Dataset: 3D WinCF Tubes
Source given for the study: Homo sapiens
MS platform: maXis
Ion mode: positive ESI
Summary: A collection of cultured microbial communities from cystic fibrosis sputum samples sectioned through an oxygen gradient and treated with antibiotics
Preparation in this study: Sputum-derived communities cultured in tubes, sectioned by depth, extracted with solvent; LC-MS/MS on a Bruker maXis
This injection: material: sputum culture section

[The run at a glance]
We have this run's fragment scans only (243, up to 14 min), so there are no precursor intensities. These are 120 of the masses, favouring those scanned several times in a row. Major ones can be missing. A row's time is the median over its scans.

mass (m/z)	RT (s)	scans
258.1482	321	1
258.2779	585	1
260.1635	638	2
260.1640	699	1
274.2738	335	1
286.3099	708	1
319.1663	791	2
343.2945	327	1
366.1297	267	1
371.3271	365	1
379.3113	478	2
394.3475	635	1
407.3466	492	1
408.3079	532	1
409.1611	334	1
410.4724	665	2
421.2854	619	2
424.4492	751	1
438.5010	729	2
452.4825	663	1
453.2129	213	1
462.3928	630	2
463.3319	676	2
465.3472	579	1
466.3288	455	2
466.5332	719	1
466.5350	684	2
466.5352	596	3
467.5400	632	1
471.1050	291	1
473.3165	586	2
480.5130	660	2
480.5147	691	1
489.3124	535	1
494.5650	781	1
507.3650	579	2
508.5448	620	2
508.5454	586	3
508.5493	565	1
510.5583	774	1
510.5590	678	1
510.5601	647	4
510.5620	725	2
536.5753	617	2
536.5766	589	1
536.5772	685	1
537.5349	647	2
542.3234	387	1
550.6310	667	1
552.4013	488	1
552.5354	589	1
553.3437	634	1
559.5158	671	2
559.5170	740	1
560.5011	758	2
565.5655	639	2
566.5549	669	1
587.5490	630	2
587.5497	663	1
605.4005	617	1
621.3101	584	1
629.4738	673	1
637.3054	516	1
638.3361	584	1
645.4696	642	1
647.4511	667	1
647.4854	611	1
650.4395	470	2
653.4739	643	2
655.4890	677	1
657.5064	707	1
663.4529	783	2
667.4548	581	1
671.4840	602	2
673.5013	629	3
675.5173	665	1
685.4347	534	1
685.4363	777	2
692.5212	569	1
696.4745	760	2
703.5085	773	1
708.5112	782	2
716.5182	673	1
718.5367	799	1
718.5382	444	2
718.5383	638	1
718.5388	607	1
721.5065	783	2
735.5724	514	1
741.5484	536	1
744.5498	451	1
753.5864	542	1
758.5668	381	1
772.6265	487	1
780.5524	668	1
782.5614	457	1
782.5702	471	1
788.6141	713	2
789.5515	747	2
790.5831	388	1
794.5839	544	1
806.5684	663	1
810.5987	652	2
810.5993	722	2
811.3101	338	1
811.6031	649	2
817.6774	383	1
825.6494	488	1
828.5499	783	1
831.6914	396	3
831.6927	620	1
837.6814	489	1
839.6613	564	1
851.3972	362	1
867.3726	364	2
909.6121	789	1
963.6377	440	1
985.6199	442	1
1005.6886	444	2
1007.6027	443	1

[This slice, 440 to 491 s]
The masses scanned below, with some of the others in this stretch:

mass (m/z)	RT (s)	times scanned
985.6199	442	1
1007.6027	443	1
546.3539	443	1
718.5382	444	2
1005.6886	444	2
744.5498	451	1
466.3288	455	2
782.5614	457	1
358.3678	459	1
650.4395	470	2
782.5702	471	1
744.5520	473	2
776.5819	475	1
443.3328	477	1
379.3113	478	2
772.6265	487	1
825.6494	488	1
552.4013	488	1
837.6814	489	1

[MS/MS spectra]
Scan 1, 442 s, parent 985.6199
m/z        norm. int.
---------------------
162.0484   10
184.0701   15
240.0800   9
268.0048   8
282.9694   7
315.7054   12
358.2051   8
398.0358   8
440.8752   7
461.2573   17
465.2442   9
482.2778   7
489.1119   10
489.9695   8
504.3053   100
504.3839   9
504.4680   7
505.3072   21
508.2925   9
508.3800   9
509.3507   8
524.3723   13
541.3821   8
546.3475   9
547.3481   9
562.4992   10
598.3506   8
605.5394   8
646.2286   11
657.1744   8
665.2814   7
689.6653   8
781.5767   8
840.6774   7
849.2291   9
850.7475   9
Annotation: Tentative composition C46H96N2NaO14P2+. A better scan would help confirm this. Confidence 0.69.
Fragment ions:
  240.0800 C18H10N+
  562.4992 C32H68NO6+
  646.2286 C23H47NNaO14P2+

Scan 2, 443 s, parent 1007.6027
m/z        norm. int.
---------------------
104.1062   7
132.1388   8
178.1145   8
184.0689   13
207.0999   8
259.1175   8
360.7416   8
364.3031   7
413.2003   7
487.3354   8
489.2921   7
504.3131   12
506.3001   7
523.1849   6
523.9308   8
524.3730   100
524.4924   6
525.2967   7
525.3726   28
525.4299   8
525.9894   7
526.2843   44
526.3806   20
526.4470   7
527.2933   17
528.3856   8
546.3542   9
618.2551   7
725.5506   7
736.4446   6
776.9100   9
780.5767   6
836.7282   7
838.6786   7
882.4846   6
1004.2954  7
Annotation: Low-mass fragments fit 132.1388 C7H18NO+, 104.1062 C5H14NO+. No formula scored well. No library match.

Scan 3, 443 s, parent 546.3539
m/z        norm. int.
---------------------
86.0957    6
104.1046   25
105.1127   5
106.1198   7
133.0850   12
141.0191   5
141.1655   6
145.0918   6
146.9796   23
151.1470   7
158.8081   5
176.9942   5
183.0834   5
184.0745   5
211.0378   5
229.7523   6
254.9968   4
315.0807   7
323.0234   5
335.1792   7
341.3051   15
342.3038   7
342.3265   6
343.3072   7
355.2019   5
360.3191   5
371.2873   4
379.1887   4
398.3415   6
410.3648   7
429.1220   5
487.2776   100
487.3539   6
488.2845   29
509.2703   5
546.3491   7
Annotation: Probably LPC 18:0, C26H54NO7P, as [M+Na]+. Confidence 0.80.
Fragment ions:
  86.0957 C5H12N+
  141.0191 C6H5O4+
  151.1470 C11H19+
  341.3051 C21H41O3+
  355.2019 C17H33NaO4P+
  379.1887 C17H32O7P+
  487.2776 C23H45NaO7P+ loss of C3H9N
  487.3539 C25H53NaO5P+ loss of CHNO2
  546.3491 C26H54NNaO7P+ precursor

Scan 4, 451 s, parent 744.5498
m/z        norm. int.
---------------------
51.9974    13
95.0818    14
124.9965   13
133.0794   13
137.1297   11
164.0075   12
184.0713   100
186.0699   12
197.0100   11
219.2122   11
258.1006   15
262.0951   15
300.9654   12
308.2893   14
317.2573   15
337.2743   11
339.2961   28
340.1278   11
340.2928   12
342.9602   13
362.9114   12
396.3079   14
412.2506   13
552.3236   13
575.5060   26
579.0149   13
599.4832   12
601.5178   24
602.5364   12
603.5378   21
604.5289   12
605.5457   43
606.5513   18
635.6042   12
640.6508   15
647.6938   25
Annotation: Tentative composition C41H79NO8P+.

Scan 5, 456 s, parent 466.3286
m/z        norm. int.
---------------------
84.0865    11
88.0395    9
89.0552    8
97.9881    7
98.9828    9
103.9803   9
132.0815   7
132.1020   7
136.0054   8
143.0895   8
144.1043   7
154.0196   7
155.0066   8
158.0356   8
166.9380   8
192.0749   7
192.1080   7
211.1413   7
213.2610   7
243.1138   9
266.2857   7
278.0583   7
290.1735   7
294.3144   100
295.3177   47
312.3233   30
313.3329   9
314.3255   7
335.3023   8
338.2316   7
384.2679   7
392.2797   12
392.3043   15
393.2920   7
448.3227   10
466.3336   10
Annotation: A weak lead: LPE O-18:1, C23H48NO6P, [M+H]+. Confidence 0.58.
Fragment ions:
  88.0395 C3H6NO2+
  97.9881 C3NO3+
  98.9828 H4O4P+
  132.0815 C9H10N+
  132.1020 C6H14NO2+
  294.3144 C20H40N+
  312.3233 C20H42NO+
  384.2679 C21H39NO3P+

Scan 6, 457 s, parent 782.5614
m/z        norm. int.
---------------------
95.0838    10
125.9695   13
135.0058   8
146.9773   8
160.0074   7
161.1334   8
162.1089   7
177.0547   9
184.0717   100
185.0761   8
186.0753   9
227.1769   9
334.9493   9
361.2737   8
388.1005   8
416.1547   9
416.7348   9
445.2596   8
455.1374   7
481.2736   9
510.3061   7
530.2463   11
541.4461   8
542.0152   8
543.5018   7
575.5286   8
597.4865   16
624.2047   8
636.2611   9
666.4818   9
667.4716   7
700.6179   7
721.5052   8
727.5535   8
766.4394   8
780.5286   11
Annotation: Tentative composition C44H81NO8P+. A better scan would help confirm this. Confidence 0.67.
Fragment ions:
  95.0838 C7H11+
  177.0547 C10H9O3+
  227.1769 C17H23+
  361.2737 C23H37O3+
  481.2736 C26H42O6P+
  666.4818 C38H69NO6P+
  667.4716 C38H68O7P+

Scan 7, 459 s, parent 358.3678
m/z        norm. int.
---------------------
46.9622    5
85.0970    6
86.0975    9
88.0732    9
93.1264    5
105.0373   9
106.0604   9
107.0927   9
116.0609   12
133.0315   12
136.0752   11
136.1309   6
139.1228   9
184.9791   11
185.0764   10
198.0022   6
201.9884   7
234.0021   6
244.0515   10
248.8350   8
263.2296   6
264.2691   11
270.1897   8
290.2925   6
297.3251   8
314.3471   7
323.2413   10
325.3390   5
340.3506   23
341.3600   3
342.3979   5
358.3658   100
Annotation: Tentative composition C22H48NO2+. A better scan would help confirm this.

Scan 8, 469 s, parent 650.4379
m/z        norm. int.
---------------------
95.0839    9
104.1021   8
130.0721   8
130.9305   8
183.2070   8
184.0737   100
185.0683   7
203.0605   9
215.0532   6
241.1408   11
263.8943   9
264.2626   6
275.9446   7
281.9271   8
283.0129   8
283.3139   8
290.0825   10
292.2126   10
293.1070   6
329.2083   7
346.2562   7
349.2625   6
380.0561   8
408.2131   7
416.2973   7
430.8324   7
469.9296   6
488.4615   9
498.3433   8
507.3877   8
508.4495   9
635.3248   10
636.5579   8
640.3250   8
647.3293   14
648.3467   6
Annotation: A weak lead: PC 25:1;O, C33H64NO9P, [M+H]+. Confidence 0.65.
Fragment ions:
  95.0839 C7H11+
  215.0532 C9H11O6+
  241.1408 C13H21O4+
  292.2126 C14H30NO5+
  346.2562 C18H36NO5+
  408.2131 C18H35NO7P+
  416.2973 C22H42NO6+

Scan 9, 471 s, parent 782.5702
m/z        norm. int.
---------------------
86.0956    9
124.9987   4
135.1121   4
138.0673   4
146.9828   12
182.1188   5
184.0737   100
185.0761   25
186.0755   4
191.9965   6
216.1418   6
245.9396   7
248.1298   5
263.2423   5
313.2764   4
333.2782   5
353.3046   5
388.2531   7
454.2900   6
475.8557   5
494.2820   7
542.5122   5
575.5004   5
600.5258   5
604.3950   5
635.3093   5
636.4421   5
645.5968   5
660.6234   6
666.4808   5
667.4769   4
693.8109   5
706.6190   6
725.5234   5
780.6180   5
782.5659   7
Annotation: Probably PC 36:4, C44H80NO8P, as [M+H]+. Confidence 0.90.
Fragment ions:
  86.0956 C5H12N+
  124.9987 C2H6O4P+
  146.9828 C4H4O4P+
  333.2782 C22H37O2+
  353.3046 C22H41O3+
  454.2900 C21H45NO7P+
  494.2820 C23H45NO8P+
  542.5122 C33H68NO4+
  575.5004 C37H67O4+
  604.3950 C31H59NO8P+
  666.4808 C38H69NO6P+
  782.5659 C44H81NO8P+ precursor

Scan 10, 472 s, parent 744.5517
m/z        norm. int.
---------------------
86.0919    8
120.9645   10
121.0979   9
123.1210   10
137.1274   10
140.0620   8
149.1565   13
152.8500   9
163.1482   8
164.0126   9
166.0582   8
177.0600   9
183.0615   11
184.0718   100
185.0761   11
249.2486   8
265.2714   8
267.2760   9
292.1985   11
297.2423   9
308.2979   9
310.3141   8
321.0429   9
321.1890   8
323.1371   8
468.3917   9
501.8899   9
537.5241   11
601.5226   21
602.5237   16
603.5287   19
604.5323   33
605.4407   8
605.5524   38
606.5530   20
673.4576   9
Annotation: Tentative composition C41H79NO8P+. Confidence 0.75. Class: Glycerophospholipids.
Fragment ions:
  163.1482 C12H19+
  297.2423 C18H33O3+
  323.1371 C17H24O4P+
  537.5241 C35H69O3+
  602.5237 C35H73NO4P+
  603.5287 C39H71O4+
  605.5524 C39H73O4+

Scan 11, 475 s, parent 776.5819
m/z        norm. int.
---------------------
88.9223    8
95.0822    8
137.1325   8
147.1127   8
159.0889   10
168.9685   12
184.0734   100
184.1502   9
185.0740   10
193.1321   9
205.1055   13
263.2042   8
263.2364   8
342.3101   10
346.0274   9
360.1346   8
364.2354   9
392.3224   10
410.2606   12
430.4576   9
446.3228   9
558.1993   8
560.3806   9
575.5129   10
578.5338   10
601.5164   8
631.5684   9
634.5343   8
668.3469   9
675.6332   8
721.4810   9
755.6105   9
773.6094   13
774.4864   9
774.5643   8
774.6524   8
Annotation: A weak lead: PC 34:1;O, C42H82NO9P, [M+H]+. A better scan would help confirm this. Confidence 0.68.
Fragment ions:
  137.1325 C10H17+
  205.1055 C9H17O5+
  263.2364 C18H31O+
  601.5164 C39H69O4+
  631.5684 C41H75O4+

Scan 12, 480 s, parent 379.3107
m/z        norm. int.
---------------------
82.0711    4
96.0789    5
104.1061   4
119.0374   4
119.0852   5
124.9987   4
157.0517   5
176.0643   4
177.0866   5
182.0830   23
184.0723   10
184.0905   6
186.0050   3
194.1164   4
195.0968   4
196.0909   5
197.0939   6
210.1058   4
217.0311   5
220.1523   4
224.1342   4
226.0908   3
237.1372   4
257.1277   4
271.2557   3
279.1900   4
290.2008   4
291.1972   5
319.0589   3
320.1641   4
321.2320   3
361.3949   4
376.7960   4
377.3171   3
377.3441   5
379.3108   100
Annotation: Low-mass fragments fit 119.0852 C9H11+, 104.1061 C5H14NO+. Possible markers: 104.1061 (choline). No formula scored well. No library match.

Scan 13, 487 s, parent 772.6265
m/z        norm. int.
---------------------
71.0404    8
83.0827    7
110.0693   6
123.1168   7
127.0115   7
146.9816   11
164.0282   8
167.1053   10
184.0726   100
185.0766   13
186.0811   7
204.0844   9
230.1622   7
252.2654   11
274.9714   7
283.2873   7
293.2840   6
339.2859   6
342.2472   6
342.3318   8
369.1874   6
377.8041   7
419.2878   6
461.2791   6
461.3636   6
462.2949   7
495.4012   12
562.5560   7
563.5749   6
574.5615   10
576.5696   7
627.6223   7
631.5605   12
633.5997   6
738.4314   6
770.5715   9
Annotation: Probably PC O-36:2, C44H86NO7P, as [M+H]+. A better scan would help confirm this. Confidence 0.71.
Fragment ions:
  123.1168 C9H15+
  167.1053 C10H15O2+
  293.2840 C20H37O+
  339.2859 C21H39O3+
  462.2949 C23H45NO6P+
  562.5560 C37H72NO2+
  563.5749 C38H75O2+
  576.5696 C38H74NO2+

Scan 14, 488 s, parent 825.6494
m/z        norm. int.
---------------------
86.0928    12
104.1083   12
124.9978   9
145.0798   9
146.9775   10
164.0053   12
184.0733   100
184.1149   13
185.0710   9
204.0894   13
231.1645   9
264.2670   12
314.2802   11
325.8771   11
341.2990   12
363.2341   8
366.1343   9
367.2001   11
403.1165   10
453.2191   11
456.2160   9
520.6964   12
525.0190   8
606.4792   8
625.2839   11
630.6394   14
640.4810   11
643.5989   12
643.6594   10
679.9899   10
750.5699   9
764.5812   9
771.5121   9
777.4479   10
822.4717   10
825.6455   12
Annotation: Tentative composition C47H90N2O7P+. Confidence 0.74.
Fragment ions:
  124.9978 C4HN2O3+
  264.2670 C18H34N+
  606.4792 C33H69NO6P+
  825.6455 C47H90N2O7P+ precursor

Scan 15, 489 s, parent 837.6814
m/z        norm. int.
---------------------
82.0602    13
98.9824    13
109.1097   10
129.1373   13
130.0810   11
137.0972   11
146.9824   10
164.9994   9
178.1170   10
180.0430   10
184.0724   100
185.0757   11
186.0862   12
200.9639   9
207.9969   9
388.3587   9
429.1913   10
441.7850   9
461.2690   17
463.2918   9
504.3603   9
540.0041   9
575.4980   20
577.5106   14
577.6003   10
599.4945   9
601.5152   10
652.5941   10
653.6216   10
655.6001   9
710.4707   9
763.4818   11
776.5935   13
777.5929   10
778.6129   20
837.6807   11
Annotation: A weak lead: SM 44:4;O2, C49H93N2O6P, [M+H]+. A better scan would help confirm this. Confidence 0.59.
Fragment ions:
  129.1373 C7H17N2+
  146.9824 C4H4O4P+
  388.3587 C26H46NO+
  463.2918 C22H44N2O6P+
  577.6003 C38H77N2O+
  778.6129 C46H85NO6P+ loss of C3H9N
  837.6807 C49H94N2O6P+ precursor

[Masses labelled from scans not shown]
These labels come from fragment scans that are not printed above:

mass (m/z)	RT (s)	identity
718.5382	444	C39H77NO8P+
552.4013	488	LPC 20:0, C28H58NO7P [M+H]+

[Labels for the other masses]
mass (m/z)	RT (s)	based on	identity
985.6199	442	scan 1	tentatively C46H96N2NaO14P2+
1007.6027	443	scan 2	no label
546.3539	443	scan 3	likely LPC 18:0, C26H54NO7P [M+Na]+
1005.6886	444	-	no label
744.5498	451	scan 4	tentatively C41H79NO8P+
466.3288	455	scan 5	tentatively LPE O-18:1, C23H48NO6P [M+H]+
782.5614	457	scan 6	tentatively C44H81NO8P+
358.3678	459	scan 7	tentatively C22H48NO2+
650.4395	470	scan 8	tentatively PC 25:1;O, C33H64NO9P [M+H]+
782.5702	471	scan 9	likely PC 36:4, C44H80NO8P [M+H]+
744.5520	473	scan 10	tentatively C41H79NO8P+
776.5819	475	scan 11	tentatively PC 34:1;O, C42H82NO9P [M+H]+
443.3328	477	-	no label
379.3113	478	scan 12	no label
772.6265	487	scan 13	likely PC O-36:2, C44H86NO7P [M+H]+
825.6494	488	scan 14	tentatively C47H90N2O7P+
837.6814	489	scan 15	tentatively SM 44:4;O2, C49H93N2O6P [M+H]+